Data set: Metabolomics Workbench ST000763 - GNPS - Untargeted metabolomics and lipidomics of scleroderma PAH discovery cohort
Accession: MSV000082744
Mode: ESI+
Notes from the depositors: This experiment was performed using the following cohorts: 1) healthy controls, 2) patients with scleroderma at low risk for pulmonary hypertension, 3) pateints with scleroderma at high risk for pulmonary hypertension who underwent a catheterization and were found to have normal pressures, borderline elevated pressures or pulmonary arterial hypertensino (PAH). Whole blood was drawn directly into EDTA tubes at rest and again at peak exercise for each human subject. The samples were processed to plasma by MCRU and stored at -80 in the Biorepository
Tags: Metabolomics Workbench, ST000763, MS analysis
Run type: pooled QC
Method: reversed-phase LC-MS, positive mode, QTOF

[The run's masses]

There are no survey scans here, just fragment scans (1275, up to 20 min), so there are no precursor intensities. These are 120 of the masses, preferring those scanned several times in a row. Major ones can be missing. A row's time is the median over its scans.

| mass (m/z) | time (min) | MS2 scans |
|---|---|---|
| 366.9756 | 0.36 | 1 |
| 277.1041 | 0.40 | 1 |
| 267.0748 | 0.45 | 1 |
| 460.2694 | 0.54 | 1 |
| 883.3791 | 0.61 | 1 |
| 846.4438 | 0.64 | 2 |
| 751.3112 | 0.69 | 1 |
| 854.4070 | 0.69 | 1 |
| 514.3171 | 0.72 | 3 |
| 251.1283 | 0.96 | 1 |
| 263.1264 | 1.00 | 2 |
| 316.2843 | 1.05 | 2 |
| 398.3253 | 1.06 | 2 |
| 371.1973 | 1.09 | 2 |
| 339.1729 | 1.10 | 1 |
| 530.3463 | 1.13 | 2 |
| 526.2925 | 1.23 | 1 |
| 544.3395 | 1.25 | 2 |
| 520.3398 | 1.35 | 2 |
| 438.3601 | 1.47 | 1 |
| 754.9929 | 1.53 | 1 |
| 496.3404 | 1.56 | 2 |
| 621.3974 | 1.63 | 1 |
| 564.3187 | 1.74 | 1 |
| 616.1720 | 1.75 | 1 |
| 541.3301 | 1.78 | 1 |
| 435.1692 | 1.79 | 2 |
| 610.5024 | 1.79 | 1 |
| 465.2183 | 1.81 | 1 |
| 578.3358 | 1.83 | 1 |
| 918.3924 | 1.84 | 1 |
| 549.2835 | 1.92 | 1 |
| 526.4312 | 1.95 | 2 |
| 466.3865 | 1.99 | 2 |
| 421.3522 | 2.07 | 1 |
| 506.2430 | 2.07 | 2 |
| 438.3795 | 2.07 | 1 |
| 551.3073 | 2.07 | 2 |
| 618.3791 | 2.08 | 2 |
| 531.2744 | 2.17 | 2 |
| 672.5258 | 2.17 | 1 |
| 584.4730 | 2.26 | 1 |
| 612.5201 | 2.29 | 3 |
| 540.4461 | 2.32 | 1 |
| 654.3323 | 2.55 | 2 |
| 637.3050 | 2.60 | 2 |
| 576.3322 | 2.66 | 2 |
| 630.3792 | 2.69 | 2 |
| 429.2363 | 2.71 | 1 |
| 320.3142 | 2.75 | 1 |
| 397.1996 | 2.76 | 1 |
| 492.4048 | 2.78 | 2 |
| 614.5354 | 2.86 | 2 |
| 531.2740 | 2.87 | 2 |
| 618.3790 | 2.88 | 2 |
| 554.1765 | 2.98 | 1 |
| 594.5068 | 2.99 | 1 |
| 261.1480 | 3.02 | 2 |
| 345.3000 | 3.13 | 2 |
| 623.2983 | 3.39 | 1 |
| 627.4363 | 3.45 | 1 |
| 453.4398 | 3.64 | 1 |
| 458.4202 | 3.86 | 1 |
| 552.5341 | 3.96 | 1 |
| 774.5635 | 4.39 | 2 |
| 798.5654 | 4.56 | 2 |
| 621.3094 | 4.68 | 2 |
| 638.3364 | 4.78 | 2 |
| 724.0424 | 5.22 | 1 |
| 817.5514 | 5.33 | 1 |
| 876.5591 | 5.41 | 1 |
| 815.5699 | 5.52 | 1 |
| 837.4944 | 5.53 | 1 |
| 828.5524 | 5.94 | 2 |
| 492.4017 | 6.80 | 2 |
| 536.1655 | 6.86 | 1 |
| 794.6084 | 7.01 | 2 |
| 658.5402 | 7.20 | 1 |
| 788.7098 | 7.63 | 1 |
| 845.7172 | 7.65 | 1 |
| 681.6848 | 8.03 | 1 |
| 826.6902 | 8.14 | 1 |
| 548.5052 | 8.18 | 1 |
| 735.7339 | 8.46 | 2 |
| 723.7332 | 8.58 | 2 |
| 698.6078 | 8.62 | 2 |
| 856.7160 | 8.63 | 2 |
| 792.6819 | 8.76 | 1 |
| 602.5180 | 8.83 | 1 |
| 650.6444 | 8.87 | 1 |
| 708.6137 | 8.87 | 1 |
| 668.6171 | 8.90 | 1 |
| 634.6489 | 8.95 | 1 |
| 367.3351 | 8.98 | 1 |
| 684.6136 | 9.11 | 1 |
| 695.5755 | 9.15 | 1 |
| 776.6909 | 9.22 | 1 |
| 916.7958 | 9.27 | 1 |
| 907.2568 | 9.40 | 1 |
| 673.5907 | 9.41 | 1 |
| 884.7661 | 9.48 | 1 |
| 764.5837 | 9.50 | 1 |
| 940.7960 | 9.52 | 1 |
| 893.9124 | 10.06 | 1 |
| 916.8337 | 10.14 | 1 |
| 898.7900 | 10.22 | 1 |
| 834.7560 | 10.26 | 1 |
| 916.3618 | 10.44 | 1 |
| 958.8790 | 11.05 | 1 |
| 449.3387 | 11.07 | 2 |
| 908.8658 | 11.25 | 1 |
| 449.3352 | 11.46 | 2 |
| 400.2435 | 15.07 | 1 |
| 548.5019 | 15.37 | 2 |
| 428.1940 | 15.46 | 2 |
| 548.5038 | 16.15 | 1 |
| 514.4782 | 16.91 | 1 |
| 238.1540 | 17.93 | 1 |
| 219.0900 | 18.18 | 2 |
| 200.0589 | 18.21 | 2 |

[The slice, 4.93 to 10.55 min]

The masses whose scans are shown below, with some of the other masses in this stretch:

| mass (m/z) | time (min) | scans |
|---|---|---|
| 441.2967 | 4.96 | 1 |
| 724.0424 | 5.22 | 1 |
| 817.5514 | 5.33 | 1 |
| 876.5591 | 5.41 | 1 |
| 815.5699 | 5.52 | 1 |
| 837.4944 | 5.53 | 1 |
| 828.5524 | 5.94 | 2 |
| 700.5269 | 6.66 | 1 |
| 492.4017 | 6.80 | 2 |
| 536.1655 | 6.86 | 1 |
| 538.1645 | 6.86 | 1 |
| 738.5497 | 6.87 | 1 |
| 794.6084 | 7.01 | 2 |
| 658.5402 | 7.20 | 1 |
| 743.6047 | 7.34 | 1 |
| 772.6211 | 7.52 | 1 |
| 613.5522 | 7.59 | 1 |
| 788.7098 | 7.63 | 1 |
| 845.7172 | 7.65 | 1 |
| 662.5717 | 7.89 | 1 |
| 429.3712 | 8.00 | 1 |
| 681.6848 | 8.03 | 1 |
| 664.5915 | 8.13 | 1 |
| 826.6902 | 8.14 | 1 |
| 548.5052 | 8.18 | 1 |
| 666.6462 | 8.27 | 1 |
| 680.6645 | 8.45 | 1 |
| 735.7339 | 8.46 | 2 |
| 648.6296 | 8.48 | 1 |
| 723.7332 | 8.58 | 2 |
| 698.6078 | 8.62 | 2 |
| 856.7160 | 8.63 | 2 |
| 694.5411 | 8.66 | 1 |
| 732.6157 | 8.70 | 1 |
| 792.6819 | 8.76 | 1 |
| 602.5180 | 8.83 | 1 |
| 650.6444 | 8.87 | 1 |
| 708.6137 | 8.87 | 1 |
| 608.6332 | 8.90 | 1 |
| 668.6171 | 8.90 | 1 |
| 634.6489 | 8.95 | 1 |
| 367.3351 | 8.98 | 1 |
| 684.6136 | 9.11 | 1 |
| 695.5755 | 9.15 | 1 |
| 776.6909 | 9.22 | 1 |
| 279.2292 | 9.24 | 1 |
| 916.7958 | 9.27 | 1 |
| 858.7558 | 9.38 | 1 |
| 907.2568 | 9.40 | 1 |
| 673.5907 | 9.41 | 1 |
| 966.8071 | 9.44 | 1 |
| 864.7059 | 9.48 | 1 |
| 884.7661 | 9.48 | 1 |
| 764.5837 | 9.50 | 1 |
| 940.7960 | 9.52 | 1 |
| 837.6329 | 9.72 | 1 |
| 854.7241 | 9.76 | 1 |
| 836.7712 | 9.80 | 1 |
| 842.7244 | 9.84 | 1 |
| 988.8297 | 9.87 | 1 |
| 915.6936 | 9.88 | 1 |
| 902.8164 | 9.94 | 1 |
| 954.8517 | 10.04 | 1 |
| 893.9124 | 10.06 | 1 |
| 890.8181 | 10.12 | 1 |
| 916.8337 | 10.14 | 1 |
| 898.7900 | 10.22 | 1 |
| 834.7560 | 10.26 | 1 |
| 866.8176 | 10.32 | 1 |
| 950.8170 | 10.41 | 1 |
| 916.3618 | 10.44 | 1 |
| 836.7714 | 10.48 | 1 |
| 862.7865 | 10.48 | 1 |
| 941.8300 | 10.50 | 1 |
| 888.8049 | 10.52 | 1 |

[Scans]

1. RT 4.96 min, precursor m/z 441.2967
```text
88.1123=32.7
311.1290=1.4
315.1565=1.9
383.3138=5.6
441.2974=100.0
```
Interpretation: Composition C26H42NaO4+; not identified further. Another ion of the same compound would help confirm this.

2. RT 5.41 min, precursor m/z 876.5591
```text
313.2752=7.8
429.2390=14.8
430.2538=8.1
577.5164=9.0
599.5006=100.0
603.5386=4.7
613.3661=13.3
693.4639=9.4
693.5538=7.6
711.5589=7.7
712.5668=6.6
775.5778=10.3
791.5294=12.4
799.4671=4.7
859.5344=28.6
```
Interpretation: [M+NH4]+ of PI 36:4, C45H79O13P (rule-based lipid annotation). Sum composition; the individual chains are not resolved.
Fragment ions: 313.2752 C19H37O3+; 429.2390 C22H38O6P+; 430.2538 C32H32N+; 577.5164 C37H69O4+; 599.5006 C39H67O4+; 693.5538 C38H77O10+ (loss of C7H6NO3P); 712.5668 C41H79NO6P+ (loss of C4H4O7); 859.5344 C45H80O13P+ (loss of NH3)

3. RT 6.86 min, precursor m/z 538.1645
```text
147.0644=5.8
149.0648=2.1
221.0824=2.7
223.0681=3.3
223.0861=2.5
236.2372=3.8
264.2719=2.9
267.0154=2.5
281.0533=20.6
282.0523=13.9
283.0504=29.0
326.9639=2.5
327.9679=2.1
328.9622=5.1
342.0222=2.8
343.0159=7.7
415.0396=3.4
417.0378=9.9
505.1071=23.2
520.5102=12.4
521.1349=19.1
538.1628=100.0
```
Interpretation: No formula scored well. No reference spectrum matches.

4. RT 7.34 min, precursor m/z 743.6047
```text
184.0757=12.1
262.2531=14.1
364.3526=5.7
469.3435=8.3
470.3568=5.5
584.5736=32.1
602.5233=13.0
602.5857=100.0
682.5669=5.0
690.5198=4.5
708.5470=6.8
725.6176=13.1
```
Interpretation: Tentative composition C42H84N2O6P+. Likely class: Organic phosphoric acids and derivatives. A better scan would help confirm this.
Fragment ions: 184.0757 C12H10NO+; 262.2531 C18H32N+; 469.3435 C27H50O4P+; 602.5857 C40H76NO2+ (loss of C2H8NO4P)

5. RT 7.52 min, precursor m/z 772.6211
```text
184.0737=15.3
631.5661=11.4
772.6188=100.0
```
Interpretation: C44H87NO7P+; most likely C44H86NO7P as [M+H]+. No structure assigned.
Fragment ions: 184.0737 C5H15NO4P+; 631.5661 C41H75O4+; 772.6188 C44H87NO7P+ (precursor)

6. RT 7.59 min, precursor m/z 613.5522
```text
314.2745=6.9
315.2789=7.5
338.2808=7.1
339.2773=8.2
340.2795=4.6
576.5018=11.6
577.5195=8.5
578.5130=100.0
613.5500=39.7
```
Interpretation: Tentative composition C36H73N2O5+.
Fragment ions: 315.2789 C21H35N2+; 578.5130 C36H68NO4+ (loss of H2O + NH3); 613.5500 C36H73N2O5+ (precursor)

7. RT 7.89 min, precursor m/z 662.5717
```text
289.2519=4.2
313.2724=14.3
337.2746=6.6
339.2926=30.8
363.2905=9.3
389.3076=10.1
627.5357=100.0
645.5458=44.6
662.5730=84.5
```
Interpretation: Composition C41H76NO5+; not identified further. Likely class: Glycerolipids.
Fragment ions: 289.2519 C20H33O+; 313.2724 C19H37O3+; 337.2746 C21H37O3+; 339.2926 C24H37N+•; 363.2905 C23H39O3+; 389.3076 C25H41O3+; 627.5357 C41H71O4+ (loss of H2O + NH3); 645.5458 C41H73O5+ (loss of NH3); 662.5730 C41H76NO5+ (precursor)

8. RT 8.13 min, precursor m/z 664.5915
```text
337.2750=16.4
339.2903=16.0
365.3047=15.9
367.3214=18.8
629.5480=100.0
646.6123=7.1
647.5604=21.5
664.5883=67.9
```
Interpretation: C41H78NO5+; most likely C41H74O5 as [M+NH4]+. No structure assigned. Likely class: Glycerolipids.
Fragment ions: 337.2750 C21H37O3+; 339.2903 C21H39O3+; 365.3047 C23H41O3+; 367.3214 C23H43O3+; 629.5480 C41H73O4+ (loss of H2O + NH3); 647.5604 C41H75O5+ (loss of NH3); 664.5883 C41H78NO5+ (precursor)

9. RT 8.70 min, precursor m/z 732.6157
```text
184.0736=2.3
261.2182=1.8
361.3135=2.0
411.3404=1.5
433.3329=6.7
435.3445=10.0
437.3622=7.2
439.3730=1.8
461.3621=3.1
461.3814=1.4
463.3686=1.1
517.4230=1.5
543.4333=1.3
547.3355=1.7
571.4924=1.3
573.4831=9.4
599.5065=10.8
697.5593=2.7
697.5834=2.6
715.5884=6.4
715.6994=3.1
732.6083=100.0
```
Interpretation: Precursor ion composition C45H82NO6+; no structure assigned.
Fragment ions: 433.3329 C27H45O4+; 437.3622 C27H49O4+; 461.3621 C29H49O4+; 461.3814 C26H53O6+; 463.3686 C28H49NO4+•; 517.4230 C33H57O4+; 571.4924 C34H67O6+ (loss of C11H15N); 715.5884 C45H79O6+ (loss of NH3); 732.6083 C45H82NO6+ (precursor)

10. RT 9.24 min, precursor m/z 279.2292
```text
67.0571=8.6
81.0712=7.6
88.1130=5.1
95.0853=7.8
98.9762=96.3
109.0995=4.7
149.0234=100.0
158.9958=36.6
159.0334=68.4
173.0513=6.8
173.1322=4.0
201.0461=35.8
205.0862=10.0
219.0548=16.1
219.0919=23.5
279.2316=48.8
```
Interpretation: By mass alone: 88.1130 C5H14N+. No formula scored well. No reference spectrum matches.

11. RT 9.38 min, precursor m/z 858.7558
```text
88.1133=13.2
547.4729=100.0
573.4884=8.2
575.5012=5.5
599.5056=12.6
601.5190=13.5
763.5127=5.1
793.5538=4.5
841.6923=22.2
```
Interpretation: Composition C54H100NO6+; not identified further. Likely class: Glycerolipids.
Fragment ions: 547.4729 C35H63O4+; 573.4884 C37H65O4+; 575.5012 C37H67O4+; 599.5056 C39H67O4+; 601.5190 C39H69O4+

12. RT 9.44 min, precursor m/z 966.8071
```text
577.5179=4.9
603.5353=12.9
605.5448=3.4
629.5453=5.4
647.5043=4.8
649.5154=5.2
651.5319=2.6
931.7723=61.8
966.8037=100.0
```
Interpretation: Tentative composition C61H106NO7+. What was isolated is the M+2 isotope of that ion.

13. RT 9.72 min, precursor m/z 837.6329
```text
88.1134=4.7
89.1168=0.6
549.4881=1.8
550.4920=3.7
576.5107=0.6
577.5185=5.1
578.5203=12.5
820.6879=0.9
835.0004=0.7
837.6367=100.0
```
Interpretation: Tentative composition C51H90KO6+.
Fragment ions: 549.4881 C35H65O4+; 577.5185 C37H69O4+; 578.5203 C39H71K+•; 837.6367 C51H90KO6+ (precursor)

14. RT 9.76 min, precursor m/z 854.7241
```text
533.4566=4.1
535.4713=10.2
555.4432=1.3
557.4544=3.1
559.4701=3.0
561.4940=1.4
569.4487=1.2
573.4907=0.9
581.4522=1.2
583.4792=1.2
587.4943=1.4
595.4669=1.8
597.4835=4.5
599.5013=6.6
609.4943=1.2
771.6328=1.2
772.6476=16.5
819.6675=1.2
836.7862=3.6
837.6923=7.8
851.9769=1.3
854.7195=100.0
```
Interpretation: Composition C54H96NO6+; not identified further. Likely class: Glycerolipids.
Fragment ions: 533.4566 C34H61O4+; 535.4713 C34H63O4+; 555.4432 C36H59O4+; 557.4544 C36H61O4+; 559.4701 C36H63O4+; 573.4907 C37H65O4+; 599.5013 C39H67O4+; 772.6476 C48H86NO6+ (loss of C6H10); 854.7195 C54H96NO6+ (precursor)

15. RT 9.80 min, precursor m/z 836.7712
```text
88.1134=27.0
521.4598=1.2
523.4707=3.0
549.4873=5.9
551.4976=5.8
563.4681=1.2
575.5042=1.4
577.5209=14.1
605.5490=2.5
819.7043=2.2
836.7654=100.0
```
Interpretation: Composition C52H102NO6+; not identified further. A better scan would help confirm this.

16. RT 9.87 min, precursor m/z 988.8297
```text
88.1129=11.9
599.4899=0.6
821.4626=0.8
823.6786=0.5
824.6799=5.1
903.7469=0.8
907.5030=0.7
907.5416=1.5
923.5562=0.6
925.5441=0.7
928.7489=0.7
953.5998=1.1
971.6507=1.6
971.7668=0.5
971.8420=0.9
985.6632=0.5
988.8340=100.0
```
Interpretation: Tentative composition C64H110NO6+. A better scan would help confirm this.
Fragment ions: 823.6786 C53H91O6+ (loss of C11H19N); 824.6799 C52H90NO6+ (loss of C12H20); 903.7469 C59H99O6+ (loss of C5H11N); 988.8340 C64H110NO6+ (precursor)

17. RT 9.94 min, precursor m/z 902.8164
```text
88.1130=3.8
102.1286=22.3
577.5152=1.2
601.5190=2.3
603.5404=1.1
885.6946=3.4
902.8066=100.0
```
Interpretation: Composition C57H108NO6+; not identified further. Likely class: Glycerolipids.
Fragment ions: 601.5190 C39H69O4+

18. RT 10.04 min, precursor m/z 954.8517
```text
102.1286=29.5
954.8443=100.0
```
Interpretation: Tentative composition C61H112NO6+. A better scan would help confirm this.

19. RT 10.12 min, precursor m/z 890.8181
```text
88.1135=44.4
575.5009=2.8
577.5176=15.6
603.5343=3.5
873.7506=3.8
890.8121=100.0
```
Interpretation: Composition C56H108NO6+; not identified further. A better scan would help confirm this.

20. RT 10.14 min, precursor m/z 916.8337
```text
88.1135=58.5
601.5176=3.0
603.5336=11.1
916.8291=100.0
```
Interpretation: Composition C58H110NO6+; not identified further. A better scan would help confirm this.

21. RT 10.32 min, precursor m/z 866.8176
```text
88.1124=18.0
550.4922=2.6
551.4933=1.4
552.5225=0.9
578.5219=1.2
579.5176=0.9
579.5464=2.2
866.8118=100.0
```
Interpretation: Tentative composition C54H108NO6+.

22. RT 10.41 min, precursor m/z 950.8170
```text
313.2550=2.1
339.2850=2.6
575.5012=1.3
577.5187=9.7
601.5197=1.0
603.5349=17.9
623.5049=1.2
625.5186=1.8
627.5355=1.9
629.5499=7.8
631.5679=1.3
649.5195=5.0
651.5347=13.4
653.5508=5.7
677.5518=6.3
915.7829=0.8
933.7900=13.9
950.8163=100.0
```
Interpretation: [M+NH4]+ of TG 58:7, C61H104O6 (rule-based lipid annotation). Only the total of carbons and double bonds is known.
Fragment ions: 575.5012 C37H67O4+; 577.5187 C37H69O4+; 601.5197 C39H69O4+; 603.5349 C39H71O4+; 623.5049 C41H67O4+; 625.5186 C41H69O4+; 627.5355 C41H71O4+; 629.5499 C41H73O4+; 631.5679 C41H75O4+; 649.5195 C43H69O4+; 651.5347 C43H71O4+; 653.5508 C43H73O4+; 677.5518 C45H73O4+; 915.7829 C61H103O5+ (loss of H2O + NH3); 933.7900 C61H105O6+ (loss of NH3); 950.8163 C61H108NO6+ (precursor)

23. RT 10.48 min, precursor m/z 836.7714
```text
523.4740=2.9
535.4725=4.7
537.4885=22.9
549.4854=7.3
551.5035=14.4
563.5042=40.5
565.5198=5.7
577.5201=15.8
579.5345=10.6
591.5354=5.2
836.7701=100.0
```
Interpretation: [M+NH4]+ of TG 49:1, C52H98O6 (rule-based lipid annotation). Sum composition; the individual chains are not resolved.
Fragment ions: 523.4740 C33H63O4+; 535.4725 C34H63O4+; 537.4885 C34H65O4+; 549.4854 C35H65O4+; 551.5035 C35H67O4+; 563.5042 C36H67O4+; 565.5198 C36H69O4+; 577.5201 C37H69O4+; 579.5345 C37H71O4+; 591.5354 C38H71O4+; 836.7701 C52H102NO6+ (precursor)

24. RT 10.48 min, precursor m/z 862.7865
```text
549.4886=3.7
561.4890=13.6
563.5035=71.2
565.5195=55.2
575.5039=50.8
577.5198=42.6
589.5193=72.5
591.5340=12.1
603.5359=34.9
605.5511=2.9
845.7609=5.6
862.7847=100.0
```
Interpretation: triacylglycerol; TG 51:2; C54H100O6; [M+NH4]+.
Fragment ions: 549.4886 C35H65O4+; 561.4890 C36H65O4+; 563.5035 C36H67O4+; 565.5195 C36H69O4+; 575.5039 C37H67O4+; 577.5198 C37H69O4+; 589.5193 C38H69O4+; 591.5340 C38H71O4+; 603.5359 C39H71O4+; 605.5511 C39H73O4+; 845.7609 C54H101O6+ (loss of NH3); 862.7847 C54H104NO6+ (precursor)

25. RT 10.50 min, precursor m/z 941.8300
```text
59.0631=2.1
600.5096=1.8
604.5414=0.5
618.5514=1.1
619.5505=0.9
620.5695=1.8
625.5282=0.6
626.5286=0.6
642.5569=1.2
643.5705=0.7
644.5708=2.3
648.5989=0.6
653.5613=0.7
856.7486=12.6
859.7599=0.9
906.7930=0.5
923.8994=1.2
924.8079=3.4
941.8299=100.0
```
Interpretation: Tentative composition C59H109N2O6+. Another ion of the same compound would help confirm this.
Fragment ions: 653.5613 C42H73N2O3+; 856.7486 C55H100O6+•; 906.7930 C59H104NO5+ (loss of H2O + NH3); 941.8299 C59H109N2O6+ (precursor)

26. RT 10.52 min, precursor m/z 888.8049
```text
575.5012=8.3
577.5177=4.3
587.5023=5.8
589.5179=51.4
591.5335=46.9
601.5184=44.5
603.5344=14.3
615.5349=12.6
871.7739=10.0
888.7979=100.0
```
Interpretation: Lipid: TG 53:3 (C56H102O6, [M+NH4]+). Only the total of carbons and double bonds is known.
Fragment ions: 575.5012 C37H67O4+; 577.5177 C37H69O4+; 587.5023 C38H67O4+; 589.5179 C38H69O4+; 591.5335 C38H71O4+; 601.5184 C39H69O4+; 603.5344 C39H71O4+; 615.5349 C40H71O4+; 871.7739 C56H103O6+ (loss of NH3); 888.7979 C56H106NO6+ (precursor)

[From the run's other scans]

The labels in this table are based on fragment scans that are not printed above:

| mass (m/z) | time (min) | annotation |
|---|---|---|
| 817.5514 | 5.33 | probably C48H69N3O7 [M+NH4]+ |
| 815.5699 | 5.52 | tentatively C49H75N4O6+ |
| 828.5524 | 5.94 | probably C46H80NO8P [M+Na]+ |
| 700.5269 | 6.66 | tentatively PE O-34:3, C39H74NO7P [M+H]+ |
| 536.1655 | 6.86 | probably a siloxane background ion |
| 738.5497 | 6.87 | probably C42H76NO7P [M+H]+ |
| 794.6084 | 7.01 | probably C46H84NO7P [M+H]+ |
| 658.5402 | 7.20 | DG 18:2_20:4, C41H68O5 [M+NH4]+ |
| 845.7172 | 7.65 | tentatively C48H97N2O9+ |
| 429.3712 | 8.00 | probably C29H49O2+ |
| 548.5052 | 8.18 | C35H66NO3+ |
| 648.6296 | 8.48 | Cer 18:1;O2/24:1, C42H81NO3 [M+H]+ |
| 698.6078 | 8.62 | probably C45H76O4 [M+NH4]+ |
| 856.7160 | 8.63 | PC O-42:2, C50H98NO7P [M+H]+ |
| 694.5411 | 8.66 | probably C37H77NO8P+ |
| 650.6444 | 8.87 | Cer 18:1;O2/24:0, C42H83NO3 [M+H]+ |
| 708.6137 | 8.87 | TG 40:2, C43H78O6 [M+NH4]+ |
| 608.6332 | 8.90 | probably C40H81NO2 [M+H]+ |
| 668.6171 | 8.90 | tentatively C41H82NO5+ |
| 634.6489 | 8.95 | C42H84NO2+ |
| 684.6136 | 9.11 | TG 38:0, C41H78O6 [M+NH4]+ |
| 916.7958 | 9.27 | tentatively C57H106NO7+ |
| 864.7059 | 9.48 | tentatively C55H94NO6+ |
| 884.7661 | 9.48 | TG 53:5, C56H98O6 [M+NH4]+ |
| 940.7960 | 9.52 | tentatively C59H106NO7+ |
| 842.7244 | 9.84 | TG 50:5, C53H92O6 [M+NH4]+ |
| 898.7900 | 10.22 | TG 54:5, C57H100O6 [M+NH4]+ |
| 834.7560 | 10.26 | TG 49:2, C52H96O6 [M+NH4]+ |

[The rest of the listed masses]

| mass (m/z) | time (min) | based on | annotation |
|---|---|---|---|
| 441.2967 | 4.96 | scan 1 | probably C26H42NaO4+ |
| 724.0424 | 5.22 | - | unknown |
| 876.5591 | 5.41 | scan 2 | PI 36:4, C45H79O13P [M+NH4]+ |
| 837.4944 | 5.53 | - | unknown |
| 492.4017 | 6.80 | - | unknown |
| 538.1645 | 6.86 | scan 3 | unknown |
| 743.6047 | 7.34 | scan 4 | tentatively C42H84N2O6P+ |
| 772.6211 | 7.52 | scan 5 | probably C44H86NO7P [M+H]+ |
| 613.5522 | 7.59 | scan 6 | tentatively C36H73N2O5+ |
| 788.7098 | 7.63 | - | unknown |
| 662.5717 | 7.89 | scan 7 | C41H76NO5+ |
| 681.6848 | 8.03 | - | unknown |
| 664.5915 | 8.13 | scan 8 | probably C41H74O5 [M+NH4]+ |
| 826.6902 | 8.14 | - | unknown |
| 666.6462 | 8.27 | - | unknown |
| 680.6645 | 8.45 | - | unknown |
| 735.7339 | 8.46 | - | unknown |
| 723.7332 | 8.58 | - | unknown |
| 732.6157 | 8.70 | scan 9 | C45H82NO6+ |
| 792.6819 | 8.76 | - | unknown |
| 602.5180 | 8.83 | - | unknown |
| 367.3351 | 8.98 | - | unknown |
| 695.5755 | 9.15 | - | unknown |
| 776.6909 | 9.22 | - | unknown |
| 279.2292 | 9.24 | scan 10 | unknown |
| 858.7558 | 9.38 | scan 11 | C54H100NO6+ |
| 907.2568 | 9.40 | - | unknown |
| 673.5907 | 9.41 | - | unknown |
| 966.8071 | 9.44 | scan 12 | perhaps an isotope peak of C61H106NO7+ |
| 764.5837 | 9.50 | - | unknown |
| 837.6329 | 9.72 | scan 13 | tentatively C51H90KO6+ |
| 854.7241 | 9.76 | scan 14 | C54H96NO6+ |
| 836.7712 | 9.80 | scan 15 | probably C52H102NO6+ |
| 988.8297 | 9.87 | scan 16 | tentatively C64H110NO6+ |
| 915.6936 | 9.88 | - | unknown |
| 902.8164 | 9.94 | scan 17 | C57H108NO6+ |
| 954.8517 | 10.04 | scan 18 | tentatively C61H112NO6+ |
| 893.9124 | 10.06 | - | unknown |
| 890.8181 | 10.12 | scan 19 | probably C56H108NO6+ |
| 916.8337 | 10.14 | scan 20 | probably C58H110NO6+ |
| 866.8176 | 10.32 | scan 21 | tentatively C54H108NO6+ |
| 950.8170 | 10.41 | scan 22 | TG 58:7, C61H104O6 [M+NH4]+ |
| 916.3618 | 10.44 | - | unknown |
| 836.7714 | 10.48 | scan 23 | TG 49:1, C52H98O6 [M+NH4]+ |
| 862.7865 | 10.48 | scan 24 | TG 51:2, C54H100O6 [M+NH4]+ |
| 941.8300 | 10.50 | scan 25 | tentatively C59H109N2O6+ |
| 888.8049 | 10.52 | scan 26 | TG 53:3, C56H102O6 [M+NH4]+ |